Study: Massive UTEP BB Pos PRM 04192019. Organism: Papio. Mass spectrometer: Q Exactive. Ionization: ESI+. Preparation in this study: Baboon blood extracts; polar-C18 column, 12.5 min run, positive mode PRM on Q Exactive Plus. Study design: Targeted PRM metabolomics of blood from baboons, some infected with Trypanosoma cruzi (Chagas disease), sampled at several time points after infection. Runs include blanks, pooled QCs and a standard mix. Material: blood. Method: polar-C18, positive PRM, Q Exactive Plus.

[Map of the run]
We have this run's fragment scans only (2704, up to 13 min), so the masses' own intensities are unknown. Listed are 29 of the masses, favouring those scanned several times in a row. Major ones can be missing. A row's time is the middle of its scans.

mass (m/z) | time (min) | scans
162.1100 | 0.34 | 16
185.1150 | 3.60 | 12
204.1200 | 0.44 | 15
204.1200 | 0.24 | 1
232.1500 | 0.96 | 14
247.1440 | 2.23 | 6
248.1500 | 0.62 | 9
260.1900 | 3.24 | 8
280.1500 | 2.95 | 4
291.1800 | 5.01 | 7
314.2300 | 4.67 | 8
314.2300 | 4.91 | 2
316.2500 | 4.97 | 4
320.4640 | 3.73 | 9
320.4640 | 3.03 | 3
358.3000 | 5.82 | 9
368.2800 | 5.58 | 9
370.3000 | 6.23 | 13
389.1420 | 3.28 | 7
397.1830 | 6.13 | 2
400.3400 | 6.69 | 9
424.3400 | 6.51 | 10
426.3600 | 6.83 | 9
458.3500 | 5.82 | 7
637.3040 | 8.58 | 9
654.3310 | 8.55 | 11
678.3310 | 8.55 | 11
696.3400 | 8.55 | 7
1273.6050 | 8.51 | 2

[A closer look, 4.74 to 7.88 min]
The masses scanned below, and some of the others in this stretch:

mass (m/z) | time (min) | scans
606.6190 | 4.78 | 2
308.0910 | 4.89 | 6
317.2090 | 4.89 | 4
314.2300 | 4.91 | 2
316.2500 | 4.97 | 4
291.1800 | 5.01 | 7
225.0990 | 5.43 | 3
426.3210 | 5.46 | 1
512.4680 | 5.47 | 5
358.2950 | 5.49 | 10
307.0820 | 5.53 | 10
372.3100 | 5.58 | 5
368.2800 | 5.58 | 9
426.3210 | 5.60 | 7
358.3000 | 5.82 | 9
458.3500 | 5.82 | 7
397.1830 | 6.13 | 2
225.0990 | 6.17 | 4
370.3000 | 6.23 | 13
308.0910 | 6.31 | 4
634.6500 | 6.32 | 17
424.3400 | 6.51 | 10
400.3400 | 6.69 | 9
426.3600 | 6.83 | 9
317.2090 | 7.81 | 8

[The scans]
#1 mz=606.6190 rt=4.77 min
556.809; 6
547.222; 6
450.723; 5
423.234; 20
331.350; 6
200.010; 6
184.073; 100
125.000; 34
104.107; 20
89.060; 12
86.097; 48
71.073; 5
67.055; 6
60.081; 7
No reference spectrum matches. No confident formula. By mass alone: 104.107 C5H14NO+, 89.060 C4H9O2+, 86.097 C5H12N+, 67.055 C5H7+, 60.081 C3H10N+. Commonly read as 104.107 (choline), though other structures fit.

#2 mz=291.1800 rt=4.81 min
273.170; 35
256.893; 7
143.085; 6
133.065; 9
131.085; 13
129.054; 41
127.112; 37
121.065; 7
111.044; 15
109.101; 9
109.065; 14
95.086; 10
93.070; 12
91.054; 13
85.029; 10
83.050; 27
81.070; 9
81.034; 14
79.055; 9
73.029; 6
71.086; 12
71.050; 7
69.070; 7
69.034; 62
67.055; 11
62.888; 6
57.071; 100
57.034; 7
Ion C14H27O6+, likely [M+H]+ of C14H26O6; structure open.
Fragment ions:
  57.034 C3H5O+
  57.071 C4H9+
  67.055 C5H7+
  69.034 C4H5O+
  69.070 C5H9+
  71.050 C4H7O+
  71.086 C5H11+
  73.029 C3H5O2+
  79.055 C6H7+
  81.034 C5H5O+
  81.070 C6H9+
  83.050 C5H7O+
  85.029 C4H5O2+
  91.054 C7H7+
  93.070 C7H9+
  95.086 C7H11+ (C7H16O6 lost)
  109.065 C7H9O+
  109.101 C8H13+ (C6H14O6 lost)
  111.044 C6H7O2+
  121.065 C8H9O+
  127.112 C8H15O+ (C6H12O5 lost)
  129.054 C6H9O3+ (C8H18O3 lost)
  131.085 C10H11+
  133.065 C9H9O+
  143.085 C11H11+
  273.170 C14H25O5+ (H2O lost)

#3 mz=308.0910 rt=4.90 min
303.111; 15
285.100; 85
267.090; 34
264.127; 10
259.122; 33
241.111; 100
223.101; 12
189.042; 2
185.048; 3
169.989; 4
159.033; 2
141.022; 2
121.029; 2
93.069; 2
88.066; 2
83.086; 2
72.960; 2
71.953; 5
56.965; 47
Likely metal adduct ion.

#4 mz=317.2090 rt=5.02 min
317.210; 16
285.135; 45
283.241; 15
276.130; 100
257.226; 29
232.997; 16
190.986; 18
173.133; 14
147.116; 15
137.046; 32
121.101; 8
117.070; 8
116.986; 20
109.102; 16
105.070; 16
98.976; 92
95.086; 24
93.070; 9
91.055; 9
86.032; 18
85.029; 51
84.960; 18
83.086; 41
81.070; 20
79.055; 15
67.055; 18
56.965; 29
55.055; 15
Composition C20H29O3+; not identified further. A better scan would help confirm this. Some main peaks are unassigned, so the spectrum may be mixed.

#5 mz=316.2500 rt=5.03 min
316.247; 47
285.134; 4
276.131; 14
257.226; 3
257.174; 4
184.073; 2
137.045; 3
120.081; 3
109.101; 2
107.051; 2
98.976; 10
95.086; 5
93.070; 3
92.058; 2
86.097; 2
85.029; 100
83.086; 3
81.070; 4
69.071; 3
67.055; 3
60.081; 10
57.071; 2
Composition C17H34NO4+; not identified further. Class: Fatty Acyls.
Fragment ions:
  60.081 C3H10N+
  81.070 C6H9+
  85.029 C4H5O2+
  95.086 C7H11+
  257.174 C14H25O4+ (C3H9N lost)
  316.247 precursor

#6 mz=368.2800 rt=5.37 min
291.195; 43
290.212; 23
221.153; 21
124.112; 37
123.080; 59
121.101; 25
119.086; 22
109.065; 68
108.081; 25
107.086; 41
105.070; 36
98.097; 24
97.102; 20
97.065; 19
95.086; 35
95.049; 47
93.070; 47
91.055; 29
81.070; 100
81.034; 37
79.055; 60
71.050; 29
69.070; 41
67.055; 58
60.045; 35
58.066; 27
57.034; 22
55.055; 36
Composition C21H38NO4+; not identified further.
Fragment ions:
  55.055 C4H7+
  57.034 C3H5O+
  58.066 C3H8N+
  60.045 C2H6NO+
  67.055 C5H7+
  69.070 C5H9+
  71.050 C4H7O+
  79.055 C6H7+
  81.034 C5H5O+
  81.070 C6H9+
  91.055 C7H7+
  93.070 C7H9+
  95.049 C6H7O+
  95.086 C7H11+
  97.065 C6H9O+
  97.102 C7H13+
  98.097 C6H12N+
  105.070 C8H9+
  107.086 C8H11+
  108.081 C7H10N+
  109.065 C7H9O+
  119.086 C9H11+
  121.101 C9H13+
  123.080 C8H11O+
  124.112 C8H14N+
  221.153 C14H21O2+ (C7H17NO2 lost)
  290.212 C18H28NO2+
  291.195 C18H27O3+

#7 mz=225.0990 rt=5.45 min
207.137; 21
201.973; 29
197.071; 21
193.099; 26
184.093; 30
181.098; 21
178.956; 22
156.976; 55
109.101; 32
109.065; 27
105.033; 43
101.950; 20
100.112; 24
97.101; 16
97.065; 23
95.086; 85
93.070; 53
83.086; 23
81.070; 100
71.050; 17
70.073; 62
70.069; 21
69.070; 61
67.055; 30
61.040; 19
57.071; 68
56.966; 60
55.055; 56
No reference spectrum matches. No confident formula. By mass alone: 109.101 C8H13+, 100.112 C6H14N+, 95.086 C7H11+, 93.070 C7H9+, 83.086 C6H11+, 81.070 C6H9+, 69.070 C5H9+, 67.055 C5H7+, 57.071 C4H9+, 55.055 C4H7+.

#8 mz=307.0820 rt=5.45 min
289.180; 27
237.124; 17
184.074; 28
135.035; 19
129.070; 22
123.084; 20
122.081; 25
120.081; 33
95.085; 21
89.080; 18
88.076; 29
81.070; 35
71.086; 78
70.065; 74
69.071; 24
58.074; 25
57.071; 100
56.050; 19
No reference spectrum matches. Candidate ion formulas, none certain: C16H11N4O3+, score 0.16. By mass alone: 122.081 C4H12NO3+, 120.081 C8H10N+, 88.076 C4H10NO+, 81.070 C6H9+, 71.086 C5H11+, 70.065 C4H8N+, 69.071 C5H9+, 57.071 C4H9+, 56.050 C3H6N+. Commonly read as 120.081 (phenylalanine immonium), 70.065 (proline immonium), though other structures fit.

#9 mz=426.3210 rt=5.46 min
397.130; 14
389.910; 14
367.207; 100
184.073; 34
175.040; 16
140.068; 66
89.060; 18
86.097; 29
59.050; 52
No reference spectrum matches. No confident formula. By mass alone: 89.060 C4H9O2+, 86.097 C5H12N+, 59.050 C3H7O+. Commonly read as 89.060 (polyethylene glycol unit), though other structures fit.

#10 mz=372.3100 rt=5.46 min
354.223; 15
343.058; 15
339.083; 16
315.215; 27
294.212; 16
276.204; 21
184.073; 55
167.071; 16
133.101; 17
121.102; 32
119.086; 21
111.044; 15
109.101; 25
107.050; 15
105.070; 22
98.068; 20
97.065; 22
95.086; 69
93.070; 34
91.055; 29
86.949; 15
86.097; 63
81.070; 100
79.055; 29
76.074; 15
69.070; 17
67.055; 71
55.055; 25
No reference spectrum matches. Candidate ion formulas, none certain: C21H42NO4+, score 0.57. If C21H42NO4+: fragments: 167.071 C9H11O3+, 133.101 C10H13+, 121.102 C9H13+, 119.086 C9H11+, 111.044 C6H7O2+, 109.101 C8H13+, 107.050 C7H7O+, 105.070 C8H9+, 97.065 C6H9O+, 95.086 C7H11+, 93.070 C7H9+, 91.055 C7H7+, 81.070 C6H9+, 79.055 C6H7+, 69.070 C5H9+, 67.055 C5H7+, 55.055 C4H7+.

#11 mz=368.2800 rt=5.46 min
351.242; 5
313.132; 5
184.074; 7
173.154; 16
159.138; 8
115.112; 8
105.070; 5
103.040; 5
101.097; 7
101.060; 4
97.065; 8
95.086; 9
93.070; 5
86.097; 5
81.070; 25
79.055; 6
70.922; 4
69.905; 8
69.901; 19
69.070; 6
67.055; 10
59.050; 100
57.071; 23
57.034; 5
Tentative composition C21H38NO4+.
Fragment ions:
  57.034 C3H5O+
  57.071 C4H9+
  59.050 C3H7O+
  67.055 C5H7+
  69.070 C5H9+
  79.055 C6H7+
  81.070 C6H9+
  86.097 C5H12N+
  93.070 C7H9+
  95.086 C7H11+
  97.065 C6H9O+
  101.060 C5H9O2+
  101.097 C6H13O+
  103.040 C4H7O3+
  105.070 C8H9+
  115.112 C7H15O+
  159.138 C9H19O2+
  173.154 C10H21O2+ (C11H17NO2 lost)

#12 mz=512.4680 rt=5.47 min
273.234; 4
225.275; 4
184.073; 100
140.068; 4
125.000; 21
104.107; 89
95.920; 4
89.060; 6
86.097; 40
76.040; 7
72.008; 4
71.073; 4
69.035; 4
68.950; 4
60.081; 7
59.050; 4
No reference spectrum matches. No confident formula. By mass alone: 104.107 C5H14NO+, 89.060 C4H9O2+, 86.097 C5H12N+, 76.040 C2H6NO2+, 60.081 C3H10N+. Commonly read as 104.107 (choline), though other structures fit.

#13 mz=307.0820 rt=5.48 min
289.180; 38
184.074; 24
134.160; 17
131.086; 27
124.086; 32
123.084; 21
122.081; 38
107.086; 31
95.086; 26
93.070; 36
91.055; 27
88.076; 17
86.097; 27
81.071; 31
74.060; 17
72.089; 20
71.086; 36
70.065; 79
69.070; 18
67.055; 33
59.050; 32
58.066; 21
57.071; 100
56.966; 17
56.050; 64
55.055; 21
Tentative composition C16H11N4O3+. The call may need more than this one scan.

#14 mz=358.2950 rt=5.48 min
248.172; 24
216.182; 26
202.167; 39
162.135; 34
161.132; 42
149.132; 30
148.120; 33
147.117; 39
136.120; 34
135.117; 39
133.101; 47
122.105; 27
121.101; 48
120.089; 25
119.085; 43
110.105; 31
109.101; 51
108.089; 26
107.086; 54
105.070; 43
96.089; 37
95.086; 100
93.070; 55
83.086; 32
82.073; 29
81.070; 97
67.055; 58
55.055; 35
Tentative composition C20H40NO4+. A better scan would help confirm this.
Fragment ions:
  55.055 C4H7+
  67.055 C5H7+
  81.070 C6H9+
  83.086 C6H11+
  93.070 C7H9+
  95.086 C7H11+
  105.070 C8H9+
  107.086 C8H11+
  109.101 C8H13+
  119.085 C9H11+
  121.101 C9H13+
  133.101 C10H13+
  135.117 C10H15+
  147.117 C11H15+
  149.132 C11H17+
  161.132 C12H17+

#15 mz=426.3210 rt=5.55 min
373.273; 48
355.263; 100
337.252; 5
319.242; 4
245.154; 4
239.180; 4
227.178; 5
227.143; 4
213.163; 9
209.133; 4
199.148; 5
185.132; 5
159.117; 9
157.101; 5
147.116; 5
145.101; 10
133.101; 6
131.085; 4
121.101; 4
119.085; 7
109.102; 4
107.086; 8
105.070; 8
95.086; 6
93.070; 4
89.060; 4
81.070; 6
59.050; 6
C24H40O5, seen as [M+NH4]+. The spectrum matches cholic acid, CC(CCC(=O)O)C1CCC2C3C(O)CC4CC(O)CCC4(C)C3CC(O)C12C (MSI level 2). (Lipids and lipid-like molecules > Steroids and steroid derivatives).
Fragment ions:
  81.070 C6H9+
  93.070 C7H9+
  95.086 C7H11+
  105.070 C8H9+
  107.086 C8H11+
  109.102 C8H13+
  119.085 C9H11+
  121.101 C9H13+
  131.085 C10H11+
  133.101 C10H13+
  145.101 C11H13+
  147.116 C11H15+
  157.101 C12H13+
  159.117 C12H15+
  185.132 C14H17+
  199.148 C15H19+
  209.133 C16H17+
  213.163 C16H21+
  227.143 C16H19O+
  227.178 C17H23+
  337.252 C24H33O+
  355.263 C24H35O2+
  373.273 C24H37O3+ (2 H2O + NH3 lost)

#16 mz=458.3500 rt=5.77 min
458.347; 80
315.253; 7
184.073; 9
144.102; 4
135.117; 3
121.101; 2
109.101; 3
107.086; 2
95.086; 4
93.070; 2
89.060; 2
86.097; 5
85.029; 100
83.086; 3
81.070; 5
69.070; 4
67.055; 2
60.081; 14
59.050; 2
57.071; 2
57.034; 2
Level 3: CAR 18:1;O2 | C25H47NO6 | [M+H]+.
Fragment ions:
  60.081 C3H10N+
  81.070 C6H9+
  85.029 C4H5O2+
  86.097 C5H12N+
  95.086 C7H11+
  315.253 C18H35O4+ (C7H13NO2 lost)
  458.347 precursor

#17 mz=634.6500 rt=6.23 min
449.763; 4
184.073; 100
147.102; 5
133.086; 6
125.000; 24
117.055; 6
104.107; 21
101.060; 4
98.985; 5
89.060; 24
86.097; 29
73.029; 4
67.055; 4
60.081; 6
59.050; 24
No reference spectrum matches. No confident formula. By mass alone: 117.055 C5H9O3+, 104.107 C5H14NO+, 89.060 C4H9O2+, 86.097 C5H12N+, 60.081 C3H10N+, 59.050 C3H7O+. Commonly read as 104.107 (choline), 89.060 (polyethylene glycol unit), though other structures fit.

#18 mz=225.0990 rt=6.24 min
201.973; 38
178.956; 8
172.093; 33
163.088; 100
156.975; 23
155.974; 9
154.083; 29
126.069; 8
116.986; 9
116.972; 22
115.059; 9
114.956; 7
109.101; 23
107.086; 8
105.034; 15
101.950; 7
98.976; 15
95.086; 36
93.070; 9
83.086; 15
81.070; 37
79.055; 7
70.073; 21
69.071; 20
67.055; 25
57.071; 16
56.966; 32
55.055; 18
Likely inorganic or metal-containing ion. A better scan would help confirm this.

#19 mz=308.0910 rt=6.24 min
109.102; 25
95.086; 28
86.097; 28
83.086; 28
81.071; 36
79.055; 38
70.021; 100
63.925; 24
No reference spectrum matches. No confident formula. By mass alone: 109.102 C8H13+, 95.086 C7H11+, 86.097 C5H12N+, 83.086 C6H11+, 81.071 C6H9+, 79.055 C6H7+. Commonly read as 86.097 (leucine or isoleucine immonium), though other structures fit.

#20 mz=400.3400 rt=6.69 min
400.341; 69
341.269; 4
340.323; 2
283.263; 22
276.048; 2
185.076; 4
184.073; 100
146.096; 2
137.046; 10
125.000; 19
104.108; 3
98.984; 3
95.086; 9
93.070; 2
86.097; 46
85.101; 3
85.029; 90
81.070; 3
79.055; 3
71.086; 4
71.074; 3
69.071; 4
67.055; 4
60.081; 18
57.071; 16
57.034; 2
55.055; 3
Level 3: CAR 16:0 | C23H45NO4 | [M+H]+.
Fragment ions:
  57.071 C4H9+
  60.081 C3H10N+
  85.029 C4H5O2+
  86.097 C5H12N+
  95.086 C7H11+
  283.263 C18H35O2+ (C5H11NO2 lost)
  341.269 C20H37O4+ (C3H9N lost)
  400.341 precursor

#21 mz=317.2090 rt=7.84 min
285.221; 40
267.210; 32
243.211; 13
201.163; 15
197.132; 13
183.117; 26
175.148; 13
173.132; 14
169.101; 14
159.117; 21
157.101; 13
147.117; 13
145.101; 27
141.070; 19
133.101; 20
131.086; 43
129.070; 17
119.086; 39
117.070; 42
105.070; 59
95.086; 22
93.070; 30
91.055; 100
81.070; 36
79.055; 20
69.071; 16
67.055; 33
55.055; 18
Tentative composition C20H29O3+.
Fragment ions:
  55.055 C4H7+
  67.055 C5H7+
  69.071 C5H9+
  79.055 C6H7+
  81.070 C6H9+
  91.055 C7H7+
  93.070 C7H9+
  95.086 C7H11+
  105.070 C8H9+
  117.070 C9H9+
  119.086 C9H11+ (C11H18O3 lost)
  129.070 C10H9+ (C10H20O3 lost)
  131.086 C10H11+ (C10H18O3 lost)
  133.101 C10H13+ (C10H16O3 lost)
  141.070 C11H9+ (C9H20O3 lost)
  145.101 C11H13+ (C9H16O3 lost)
  147.117 C11H15+ (C9H14O3 lost)
  157.101 C12H13+ (C8H16O3 lost)
  159.117 C12H15+ (C8H14O3 lost)
  169.101 C13H13+ (C7H16O3 lost)
  173.132 C13H17+ (C7H12O3 lost)
  175.148 C13H19+ (C7H10O3 lost)
  183.117 C14H15+ (C6H14O3 lost)
  197.132 C15H17+ (C5H12O3 lost)
  201.163 C15H21+ (C5H8O3 lost)
  243.211 C18H27+ (C2H2O3 lost)
Ranked candidates for C20H28O3 [M+H]+:
  0.15 CC(C)c1ccc2c(c1)C(O)CC1C(C)(C(=O)O)CCCC21C
  0.85 none of these

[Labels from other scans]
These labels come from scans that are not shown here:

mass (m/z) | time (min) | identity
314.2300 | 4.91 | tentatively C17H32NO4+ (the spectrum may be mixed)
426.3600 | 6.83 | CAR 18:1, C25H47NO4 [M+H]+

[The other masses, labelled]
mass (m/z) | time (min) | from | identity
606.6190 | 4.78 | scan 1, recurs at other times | unlabelled (perhaps background, or a peak's tail)
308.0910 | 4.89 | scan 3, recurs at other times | probably a metal adduct ion (perhaps background, or a peak's tail)
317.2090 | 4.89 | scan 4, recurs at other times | probably C20H29O3+ (the spectrum may be mixed) (perhaps background, or a peak's tail)
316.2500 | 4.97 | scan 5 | C17H34NO4+
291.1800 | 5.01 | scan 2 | probably C14H26O6 [M+H]+
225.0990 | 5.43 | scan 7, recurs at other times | unlabelled (perhaps background, or a peak's tail)
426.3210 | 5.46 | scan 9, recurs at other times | unlabelled (perhaps background, or a peak's tail)
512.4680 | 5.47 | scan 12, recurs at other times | unlabelled (perhaps background, or a peak's tail)
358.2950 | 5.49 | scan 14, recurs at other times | tentatively C20H40NO4+ (perhaps background, or a peak's tail)
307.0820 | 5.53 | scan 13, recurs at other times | tentatively C16H11N4O3+ (perhaps background, or a peak's tail)
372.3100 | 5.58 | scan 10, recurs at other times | unlabelled (perhaps background, or a peak's tail)
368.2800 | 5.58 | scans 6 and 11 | C21H38NO4+
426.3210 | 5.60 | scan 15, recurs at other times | putatively cholic acid, C24H40O5 [M+NH4]+ (perhaps background, or a peak's tail)
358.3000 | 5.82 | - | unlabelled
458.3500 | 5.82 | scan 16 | CAR 18:1;O2, C25H47NO6 [M+H]+
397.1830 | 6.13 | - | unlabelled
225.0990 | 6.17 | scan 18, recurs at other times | probably an inorganic or metal-containing ion (perhaps background, or a peak's tail)
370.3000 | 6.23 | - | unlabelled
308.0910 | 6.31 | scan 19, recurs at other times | unlabelled (perhaps background, or a peak's tail)
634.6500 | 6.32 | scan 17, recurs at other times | unlabelled (perhaps background, or a peak's tail)
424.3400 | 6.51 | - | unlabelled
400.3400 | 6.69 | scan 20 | CAR 16:0, C23H45NO4 [M+H]+
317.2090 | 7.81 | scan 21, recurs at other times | tentatively C20H29O3+ (perhaps background, or a peak's tail)